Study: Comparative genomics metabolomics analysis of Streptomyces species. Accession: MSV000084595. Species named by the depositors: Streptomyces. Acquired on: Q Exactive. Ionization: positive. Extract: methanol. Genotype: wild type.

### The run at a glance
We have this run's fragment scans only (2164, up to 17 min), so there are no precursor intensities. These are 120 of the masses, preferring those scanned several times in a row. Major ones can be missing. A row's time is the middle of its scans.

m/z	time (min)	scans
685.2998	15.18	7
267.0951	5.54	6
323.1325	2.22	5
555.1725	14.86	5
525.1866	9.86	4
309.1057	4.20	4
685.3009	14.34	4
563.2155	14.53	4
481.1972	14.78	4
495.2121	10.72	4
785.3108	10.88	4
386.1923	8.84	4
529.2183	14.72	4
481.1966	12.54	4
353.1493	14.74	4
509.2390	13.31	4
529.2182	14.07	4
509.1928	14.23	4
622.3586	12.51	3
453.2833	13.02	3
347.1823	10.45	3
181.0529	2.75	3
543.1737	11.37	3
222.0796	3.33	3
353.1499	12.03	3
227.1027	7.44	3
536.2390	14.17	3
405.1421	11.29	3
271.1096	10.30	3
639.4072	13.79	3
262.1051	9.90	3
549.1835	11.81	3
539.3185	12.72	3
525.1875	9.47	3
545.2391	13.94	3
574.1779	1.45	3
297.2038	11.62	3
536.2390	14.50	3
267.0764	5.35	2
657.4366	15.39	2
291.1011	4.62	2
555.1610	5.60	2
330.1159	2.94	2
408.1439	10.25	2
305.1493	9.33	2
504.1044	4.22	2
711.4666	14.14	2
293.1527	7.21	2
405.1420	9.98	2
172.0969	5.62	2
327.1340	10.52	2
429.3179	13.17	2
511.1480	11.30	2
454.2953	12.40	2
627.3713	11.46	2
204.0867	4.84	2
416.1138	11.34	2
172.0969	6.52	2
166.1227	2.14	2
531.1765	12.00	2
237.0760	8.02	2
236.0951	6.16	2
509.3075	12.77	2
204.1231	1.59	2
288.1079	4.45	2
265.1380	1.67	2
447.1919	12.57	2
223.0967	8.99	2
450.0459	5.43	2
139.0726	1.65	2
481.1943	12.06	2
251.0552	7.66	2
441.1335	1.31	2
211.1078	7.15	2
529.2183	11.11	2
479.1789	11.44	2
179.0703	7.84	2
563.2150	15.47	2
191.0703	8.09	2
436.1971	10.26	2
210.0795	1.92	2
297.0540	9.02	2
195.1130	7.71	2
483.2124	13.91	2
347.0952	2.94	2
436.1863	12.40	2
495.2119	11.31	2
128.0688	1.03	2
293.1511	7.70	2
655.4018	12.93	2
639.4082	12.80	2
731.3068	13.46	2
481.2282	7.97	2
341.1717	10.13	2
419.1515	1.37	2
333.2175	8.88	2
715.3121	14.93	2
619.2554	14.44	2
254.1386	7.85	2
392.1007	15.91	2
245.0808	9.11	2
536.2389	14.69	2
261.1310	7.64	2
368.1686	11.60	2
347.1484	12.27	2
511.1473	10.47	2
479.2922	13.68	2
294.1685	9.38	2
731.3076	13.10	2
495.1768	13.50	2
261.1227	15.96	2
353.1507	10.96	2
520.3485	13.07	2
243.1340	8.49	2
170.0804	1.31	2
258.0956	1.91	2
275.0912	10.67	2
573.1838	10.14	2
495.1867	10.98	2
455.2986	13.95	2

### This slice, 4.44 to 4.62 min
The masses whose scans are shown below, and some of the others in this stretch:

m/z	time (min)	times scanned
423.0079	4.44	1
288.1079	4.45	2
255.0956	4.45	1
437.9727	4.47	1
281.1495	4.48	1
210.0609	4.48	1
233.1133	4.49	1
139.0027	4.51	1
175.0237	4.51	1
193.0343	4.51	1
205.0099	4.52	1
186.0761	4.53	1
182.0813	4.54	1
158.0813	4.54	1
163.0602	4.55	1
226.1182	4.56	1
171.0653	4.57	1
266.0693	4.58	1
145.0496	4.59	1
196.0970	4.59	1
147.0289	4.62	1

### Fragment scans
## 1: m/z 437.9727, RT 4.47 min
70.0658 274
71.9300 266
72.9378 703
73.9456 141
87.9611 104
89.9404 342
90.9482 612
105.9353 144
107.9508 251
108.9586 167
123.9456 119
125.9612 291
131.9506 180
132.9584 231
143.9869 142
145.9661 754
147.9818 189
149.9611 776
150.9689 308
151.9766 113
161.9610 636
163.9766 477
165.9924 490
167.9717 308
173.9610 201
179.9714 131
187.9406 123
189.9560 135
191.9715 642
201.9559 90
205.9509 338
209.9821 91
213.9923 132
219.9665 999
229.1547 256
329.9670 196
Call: Likely inorganic or metal-containing ion.

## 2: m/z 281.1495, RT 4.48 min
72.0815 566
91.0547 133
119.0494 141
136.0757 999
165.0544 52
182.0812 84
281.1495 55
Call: [M+H]+ of Tyrosyl-Valine (C14H20N2O4); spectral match. CC(C)C(NC(=O)C(N)Cc1ccc(O)cc1)C(=O)O A positional isomer or stereoisomer could give the same spectrum. (Organic acids and derivatives > Carboxylic acids and derivatives).
Peak formulas, by exact mass: m/z 72.0815 C4H10N+ valine immonium; m/z 91.0547 C7H7+ benzyl/tropylium; m/z 119.0494 C8H7O+; m/z 136.0757 C8H10NO+ tyrosine immonium; m/z 165.0544 C9H9O3+; m/z 182.0812 C9H12NO3+; m/z 281.1495 C14H21N2O4+ (precursor)

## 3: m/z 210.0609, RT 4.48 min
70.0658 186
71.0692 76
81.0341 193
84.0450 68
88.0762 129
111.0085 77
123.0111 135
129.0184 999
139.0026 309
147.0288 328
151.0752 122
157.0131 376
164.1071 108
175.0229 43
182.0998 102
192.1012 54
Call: Likely Citric acid, O=C(O)CC(O)(CC(=O)O)C(=O)O (C6H8O7, [M+NH4]+). Likely class: Carboxylic acids and derivatives.
Chance of each structure for C6H8O7 [M+NH4]+: Citric acid, O=C(O)CC(O)(CC(=O)O)C(=O)O: 86%; other: 14%
Peak formulas, by exact mass: m/z 81.0341 C5H5O+; m/z 111.0085 C5H3O3+; m/z 129.0184 C5H5O4+; m/z 147.0288 C5H7O5+; m/z 157.0131 C6H5O5+

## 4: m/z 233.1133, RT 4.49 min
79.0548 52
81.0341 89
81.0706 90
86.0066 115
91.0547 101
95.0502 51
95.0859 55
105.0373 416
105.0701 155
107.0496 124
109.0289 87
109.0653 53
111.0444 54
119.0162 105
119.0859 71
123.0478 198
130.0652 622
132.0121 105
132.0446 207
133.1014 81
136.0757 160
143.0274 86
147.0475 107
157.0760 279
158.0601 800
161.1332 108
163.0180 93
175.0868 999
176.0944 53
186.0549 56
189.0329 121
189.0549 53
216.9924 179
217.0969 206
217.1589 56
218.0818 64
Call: Composition C9H17N2O5+; not identified further. A better scan would help confirm this. Some main peaks are unassigned, so the spectrum may be mixed.

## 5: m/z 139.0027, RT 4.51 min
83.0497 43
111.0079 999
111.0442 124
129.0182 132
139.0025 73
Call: Composition C6H3O4+; not identified further. May be an in-source fragment.
Peak formulas, by exact mass: m/z 111.0079 C5H3O3+; m/z 139.0025 C6H3O4+ (precursor)

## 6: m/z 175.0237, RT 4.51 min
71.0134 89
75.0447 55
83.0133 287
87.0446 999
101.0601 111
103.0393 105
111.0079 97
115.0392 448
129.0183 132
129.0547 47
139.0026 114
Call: Composition C6H7O6+; not identified further.
Peak formulas, by exact mass: m/z 71.0134 C3H3O2+; m/z 75.0447 C3H7O2+; m/z 83.0133 C4H3O2+; m/z 87.0446 C4H7O2+; m/z 103.0393 C4H7O3+; m/z 111.0079 C5H3O3+; m/z 129.0183 C5H5O4+

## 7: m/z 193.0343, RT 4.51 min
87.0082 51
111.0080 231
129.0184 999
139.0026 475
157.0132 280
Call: Elutes with scan 3, and together they fit one molecule, C6H8O7, as [M+NH4]+ there and [M+H]+ here. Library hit: Citric acid; C6H8O7; [M+H]+; C(C(=O)O)C(O)(CC(=O)O)C(=O)O. Belongs to Carboxylic acids and derivatives.
Peak formulas, by exact mass: m/z 87.0082 C3H3O3+; m/z 111.0080 C5H3O3+; m/z 129.0184 C5H5O4+; m/z 157.0132 C6H5O5+

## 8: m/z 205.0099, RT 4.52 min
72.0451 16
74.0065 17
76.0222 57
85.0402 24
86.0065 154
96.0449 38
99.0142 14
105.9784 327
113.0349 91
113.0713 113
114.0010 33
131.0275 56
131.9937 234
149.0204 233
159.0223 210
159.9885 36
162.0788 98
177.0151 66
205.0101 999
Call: Tentatively 3,4-dithia-7,9-diazabicyclo[4.2.2]decane-8,10-dione, O=C1NC2CSSCC1NC2=O or a related isomer (C6H8N2O2S2, [M+H]+).
Peak formulas, by exact mass: m/z 72.0451 C3H6NO+; m/z 74.0065 C2H4NS+; m/z 76.0222 C2H6NS+; m/z 85.0402 C3H5N2O+; m/z 86.0065 C3H4NS+; m/z 96.0449 C5H6NO+; m/z 105.9784 C2H4NS2+; m/z 113.0349 C4H5N2O2+; m/z 113.0713 C5H9N2O+; m/z 114.0010 C4H4NOS+; m/z 131.0275 C4H7N2OS+; m/z 131.9937 C4H6NS2+; m/z 149.0204 C4H9N2S2+; m/z 159.0223 C5H7N2O2S+; m/z 159.9885 C5H6NOS2+; m/z 177.0151 C5H9N2OS2+; m/z 205.0101 C6H9N2O2S2+ (precursor)

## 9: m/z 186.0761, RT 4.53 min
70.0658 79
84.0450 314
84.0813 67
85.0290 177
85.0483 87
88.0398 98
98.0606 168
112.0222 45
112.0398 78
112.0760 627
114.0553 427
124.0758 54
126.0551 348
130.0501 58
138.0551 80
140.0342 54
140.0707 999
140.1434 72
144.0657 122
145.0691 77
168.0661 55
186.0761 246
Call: Composition C8H12NO4+; not identified further.
Peak formulas, by exact mass: m/z 70.0658 C4H8N+; m/z 84.0450 C4H6NO+; m/z 84.0813 C5H10N+; m/z 85.0290 C4H5O2+; m/z 88.0398 C3H6NO2+; m/z 98.0606 C5H8NO+; m/z 112.0398 C5H6NO2+; m/z 112.0760 C6H10NO+; m/z 114.0553 C5H8NO2+; m/z 124.0758 C7H10NO+; m/z 126.0551 C6H8NO2+; m/z 130.0501 C5H8NO3+; m/z 138.0551 C7H8NO2+; m/z 140.0342 C6H6NO3+; m/z 140.0707 C7H10NO2+; m/z 144.0657 C6H10NO3+; m/z 168.0661 C8H10NO3+; m/z 186.0761 C8H12NO4+ (precursor)

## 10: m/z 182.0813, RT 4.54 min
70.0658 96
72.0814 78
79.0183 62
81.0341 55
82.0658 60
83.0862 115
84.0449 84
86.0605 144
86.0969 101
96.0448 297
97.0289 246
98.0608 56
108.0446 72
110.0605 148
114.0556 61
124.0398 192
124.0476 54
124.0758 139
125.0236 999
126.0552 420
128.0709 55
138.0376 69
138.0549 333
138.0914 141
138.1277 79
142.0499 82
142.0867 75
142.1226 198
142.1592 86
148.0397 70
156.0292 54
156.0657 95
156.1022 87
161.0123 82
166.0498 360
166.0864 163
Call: Best ion formula, uncertain: C9H12NO3+.
Peak formulas, by exact mass: m/z 70.0658 C4H8N+; m/z 79.0183 C5H3O+; m/z 81.0341 C5H5O+; m/z 82.0658 C5H8N+; m/z 83.0862 C6H11+; m/z 84.0449 C4H6NO+; m/z 86.0605 C4H8NO+; m/z 96.0448 C5H6NO+; m/z 97.0289 C5H5O2+; m/z 98.0608 C5H8NO+; m/z 108.0446 C6H6NO+; m/z 110.0605 C6H8NO+; m/z 114.0556 C5H8NO2+; m/z 124.0398 C6H6NO2+; m/z 124.0758 C7H10NO+; m/z 125.0236 C6H5O3+; m/z 126.0552 C6H8NO2+; m/z 128.0709 C6H10NO2+; m/z 138.0549 C7H8NO2+; m/z 138.0914 C8H12NO+; m/z 142.0499 C6H8NO3+; m/z 148.0397 C8H6NO2+; m/z 156.0657 C7H10NO3+; m/z 166.0498 C8H8NO3+

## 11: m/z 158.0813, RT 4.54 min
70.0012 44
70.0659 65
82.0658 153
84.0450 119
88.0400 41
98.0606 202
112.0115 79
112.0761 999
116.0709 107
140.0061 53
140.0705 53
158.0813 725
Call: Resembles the [M+H]+ spectrum of 5-hydroxyectoine (CC1=NC(C(=O)O)C(O)CN1, m/z 159.0764); the precursor differs by +CH -N. (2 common, 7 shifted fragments) Ion C7H12NO3+, neutral C7H11NO3. The link is tentative.
Peak formulas, by exact mass: m/z 82.0658 C5H8N+; m/z 84.0450 C4H6NO+; m/z 98.0606 C5H8NO+; m/z 112.0761 C6H10NO+; m/z 116.0709 C5H10NO2+; m/z 140.0705 C7H10NO2+; m/z 158.0813 C7H12NO3+ (precursor)

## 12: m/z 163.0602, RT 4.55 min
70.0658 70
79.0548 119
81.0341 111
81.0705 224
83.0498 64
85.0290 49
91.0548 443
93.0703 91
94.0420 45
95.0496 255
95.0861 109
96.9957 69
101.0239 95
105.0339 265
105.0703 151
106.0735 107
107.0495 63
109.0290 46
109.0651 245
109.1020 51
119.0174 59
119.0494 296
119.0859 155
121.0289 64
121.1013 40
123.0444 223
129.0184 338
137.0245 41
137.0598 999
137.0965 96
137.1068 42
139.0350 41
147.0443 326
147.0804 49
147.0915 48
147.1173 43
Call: Best ion formula, uncertain: C6H11O5+. A better scan would help confirm this. Some main peaks are unassigned, so the spectrum may be mixed.

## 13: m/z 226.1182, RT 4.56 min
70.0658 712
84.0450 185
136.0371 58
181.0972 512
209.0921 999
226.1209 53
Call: Ion C10H16N3O3+, likely [M+H]+ of C10H15N3O3; structure open. Likely class: Carboxylic acids and derivatives.
Chance of each structure for C10H15N3O3 [M+H]+: NC(=O)CCC1NC(=O)C2CCCN2C1=O (in silico): 20%; NC(=O)C1CCC(=O)N2CCCC2C(=O)N1: 4%; NC(=O)C1CCCN1C(=O)C1CCC(=O)N1: 3%; other: 73%
Peak formulas, by exact mass: m/z 70.0658 C4H8N+; m/z 84.0450 C4H6NO+; m/z 181.0972 C9H13N2O2+; m/z 209.0921 C10H13N2O3+; m/z 226.1209 C10H16N3O3+ (precursor)

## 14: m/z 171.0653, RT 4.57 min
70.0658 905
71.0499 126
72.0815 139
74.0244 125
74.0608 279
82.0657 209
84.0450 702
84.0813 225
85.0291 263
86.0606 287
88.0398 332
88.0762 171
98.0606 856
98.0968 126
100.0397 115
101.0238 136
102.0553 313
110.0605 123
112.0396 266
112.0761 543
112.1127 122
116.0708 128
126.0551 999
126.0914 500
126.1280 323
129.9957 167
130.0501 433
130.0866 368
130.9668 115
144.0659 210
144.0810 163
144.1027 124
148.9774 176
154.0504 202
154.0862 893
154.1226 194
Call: Fragments with one fitting formula: 130.0501 C5H8NO3+, 126.0551 C6H8NO2+, 112.0396 C5H6NO2+, 110.0605 C6H8NO+, 102.0553 C4H8NO2+, 101.0238 C4H5O3+, 100.0397 C4H6NO2+, 98.0606 C5H8NO+, 85.0291 C4H5O2+. Formula: undetermined. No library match.

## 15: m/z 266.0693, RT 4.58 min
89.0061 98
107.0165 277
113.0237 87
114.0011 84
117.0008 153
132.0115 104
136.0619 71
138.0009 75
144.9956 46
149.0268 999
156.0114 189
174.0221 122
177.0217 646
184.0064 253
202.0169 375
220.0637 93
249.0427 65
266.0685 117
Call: Ion C9H16NO6S+, likely [M+H]+ of C9H15NO6S; structure open. Likely class: Carboxylic acids and derivatives.
Peak formulas, by exact mass: m/z 89.0061 C3H5OS+; m/z 107.0165 C3H7O2S+; m/z 113.0237 C5H5O3+; m/z 114.0011 C4H4NOS+; m/z 117.0008 C4H5O2S+; m/z 132.0115 C4H6NO2S+; m/z 138.0009 C6H4NOS+; m/z 144.9956 C5H5O3S+; m/z 149.0268 C5H9O3S+; m/z 156.0114 C6H6NO2S+; m/z 174.0221 C6H8NO3S+; m/z 177.0217 C6H9O4S+; m/z 184.0064 C7H6NO3S+; m/z 202.0169 C7H8NO4S+; m/z 220.0637 C8H14NO4S+; m/z 249.0427 C9H13O6S+; m/z 266.0685 C9H16NO6S+ (precursor)

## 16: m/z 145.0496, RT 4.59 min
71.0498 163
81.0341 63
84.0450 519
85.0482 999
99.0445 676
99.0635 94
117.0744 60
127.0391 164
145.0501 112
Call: Composition C6H9O4+; not identified further.

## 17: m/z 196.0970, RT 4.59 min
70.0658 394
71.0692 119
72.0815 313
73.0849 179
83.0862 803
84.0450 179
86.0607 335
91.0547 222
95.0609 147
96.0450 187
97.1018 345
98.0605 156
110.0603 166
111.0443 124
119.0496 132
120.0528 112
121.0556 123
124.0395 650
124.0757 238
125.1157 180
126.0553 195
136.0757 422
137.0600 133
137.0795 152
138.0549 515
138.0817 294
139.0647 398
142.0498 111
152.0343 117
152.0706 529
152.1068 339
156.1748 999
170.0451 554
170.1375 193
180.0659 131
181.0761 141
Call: Ion C10H14NO3+, likely [M+H]+ of C10H13NO3; structure open.
Peak formulas, by exact mass: m/z 70.0658 C4H8N+; m/z 72.0815 C4H10N+; m/z 83.0862 C6H11+; m/z 84.0450 C4H6NO+; m/z 86.0607 C4H8NO+; m/z 91.0547 C7H7+; m/z 96.0450 C5H6NO+; m/z 97.1018 C7H13+; m/z 98.0605 C5H8NO+; m/z 110.0603 C6H8NO+; m/z 111.0443 C6H7O2+; m/z 119.0496 C8H7O+; m/z 124.0395 C6H6NO2+; m/z 124.0757 C7H10NO+; m/z 126.0553 C6H8NO2+; m/z 136.0757 C8H10NO+; m/z 137.0600 C8H9O2+; m/z 138.0549 C7H8NO2+; m/z 142.0498 C6H8NO3+; m/z 152.0343 C7H6NO3+; m/z 152.0706 C8H10NO2+; m/z 152.1068 C9H14NO+; m/z 180.0659 C9H10NO3+

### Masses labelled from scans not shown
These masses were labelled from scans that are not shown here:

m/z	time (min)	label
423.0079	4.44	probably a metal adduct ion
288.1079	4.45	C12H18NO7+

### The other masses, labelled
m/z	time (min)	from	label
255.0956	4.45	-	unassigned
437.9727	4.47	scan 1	probably an inorganic or metal-containing ion
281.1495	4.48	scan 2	putatively Tyrosyl-Valine, C14H20N2O4 [M+H]+
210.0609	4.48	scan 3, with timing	probably [M+NH4]+ of the molecule that gives 193.0343 (putatively Citric acid)
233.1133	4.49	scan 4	probably C9H17N2O5+ (the spectrum may be mixed)
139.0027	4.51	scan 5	C6H3O4+
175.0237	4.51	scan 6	C6H7O6+
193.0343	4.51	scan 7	putatively Citric acid, C6H8O7 [M+H]+
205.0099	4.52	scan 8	tentatively 3,4-dithia-7,9-diazabicyclo[4.2.2]decane-8,10-dione or an isomer, C6H8N2O2S2 [M+H]+
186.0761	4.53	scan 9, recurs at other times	C8H12NO4+ (perhaps background, or a peak's tail)
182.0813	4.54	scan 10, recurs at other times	tentatively C9H12NO3+ (perhaps background, or a peak's tail)
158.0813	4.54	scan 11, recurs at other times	probably C7H11NO3 [M+H]+ (perhaps background, or a peak's tail)
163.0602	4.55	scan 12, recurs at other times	tentatively C6H11O5+ (the spectrum may be mixed) (perhaps background, or a peak's tail)
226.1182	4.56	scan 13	probably C10H15N3O3 [M+H]+
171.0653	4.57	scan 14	unassigned
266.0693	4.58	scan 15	probably C9H15NO6S [M+H]+
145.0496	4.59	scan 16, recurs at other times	probably C6H9O4+ (perhaps background, or a peak's tail)
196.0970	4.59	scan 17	probably C10H13NO3 [M+H]+
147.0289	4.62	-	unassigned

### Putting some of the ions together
- At 4.51 min, 2 masses probably come from one molecule, putatively Citric acid (C6H8O7): 193.0343 [M+H]+ and 210.0609 [M+NH4]+.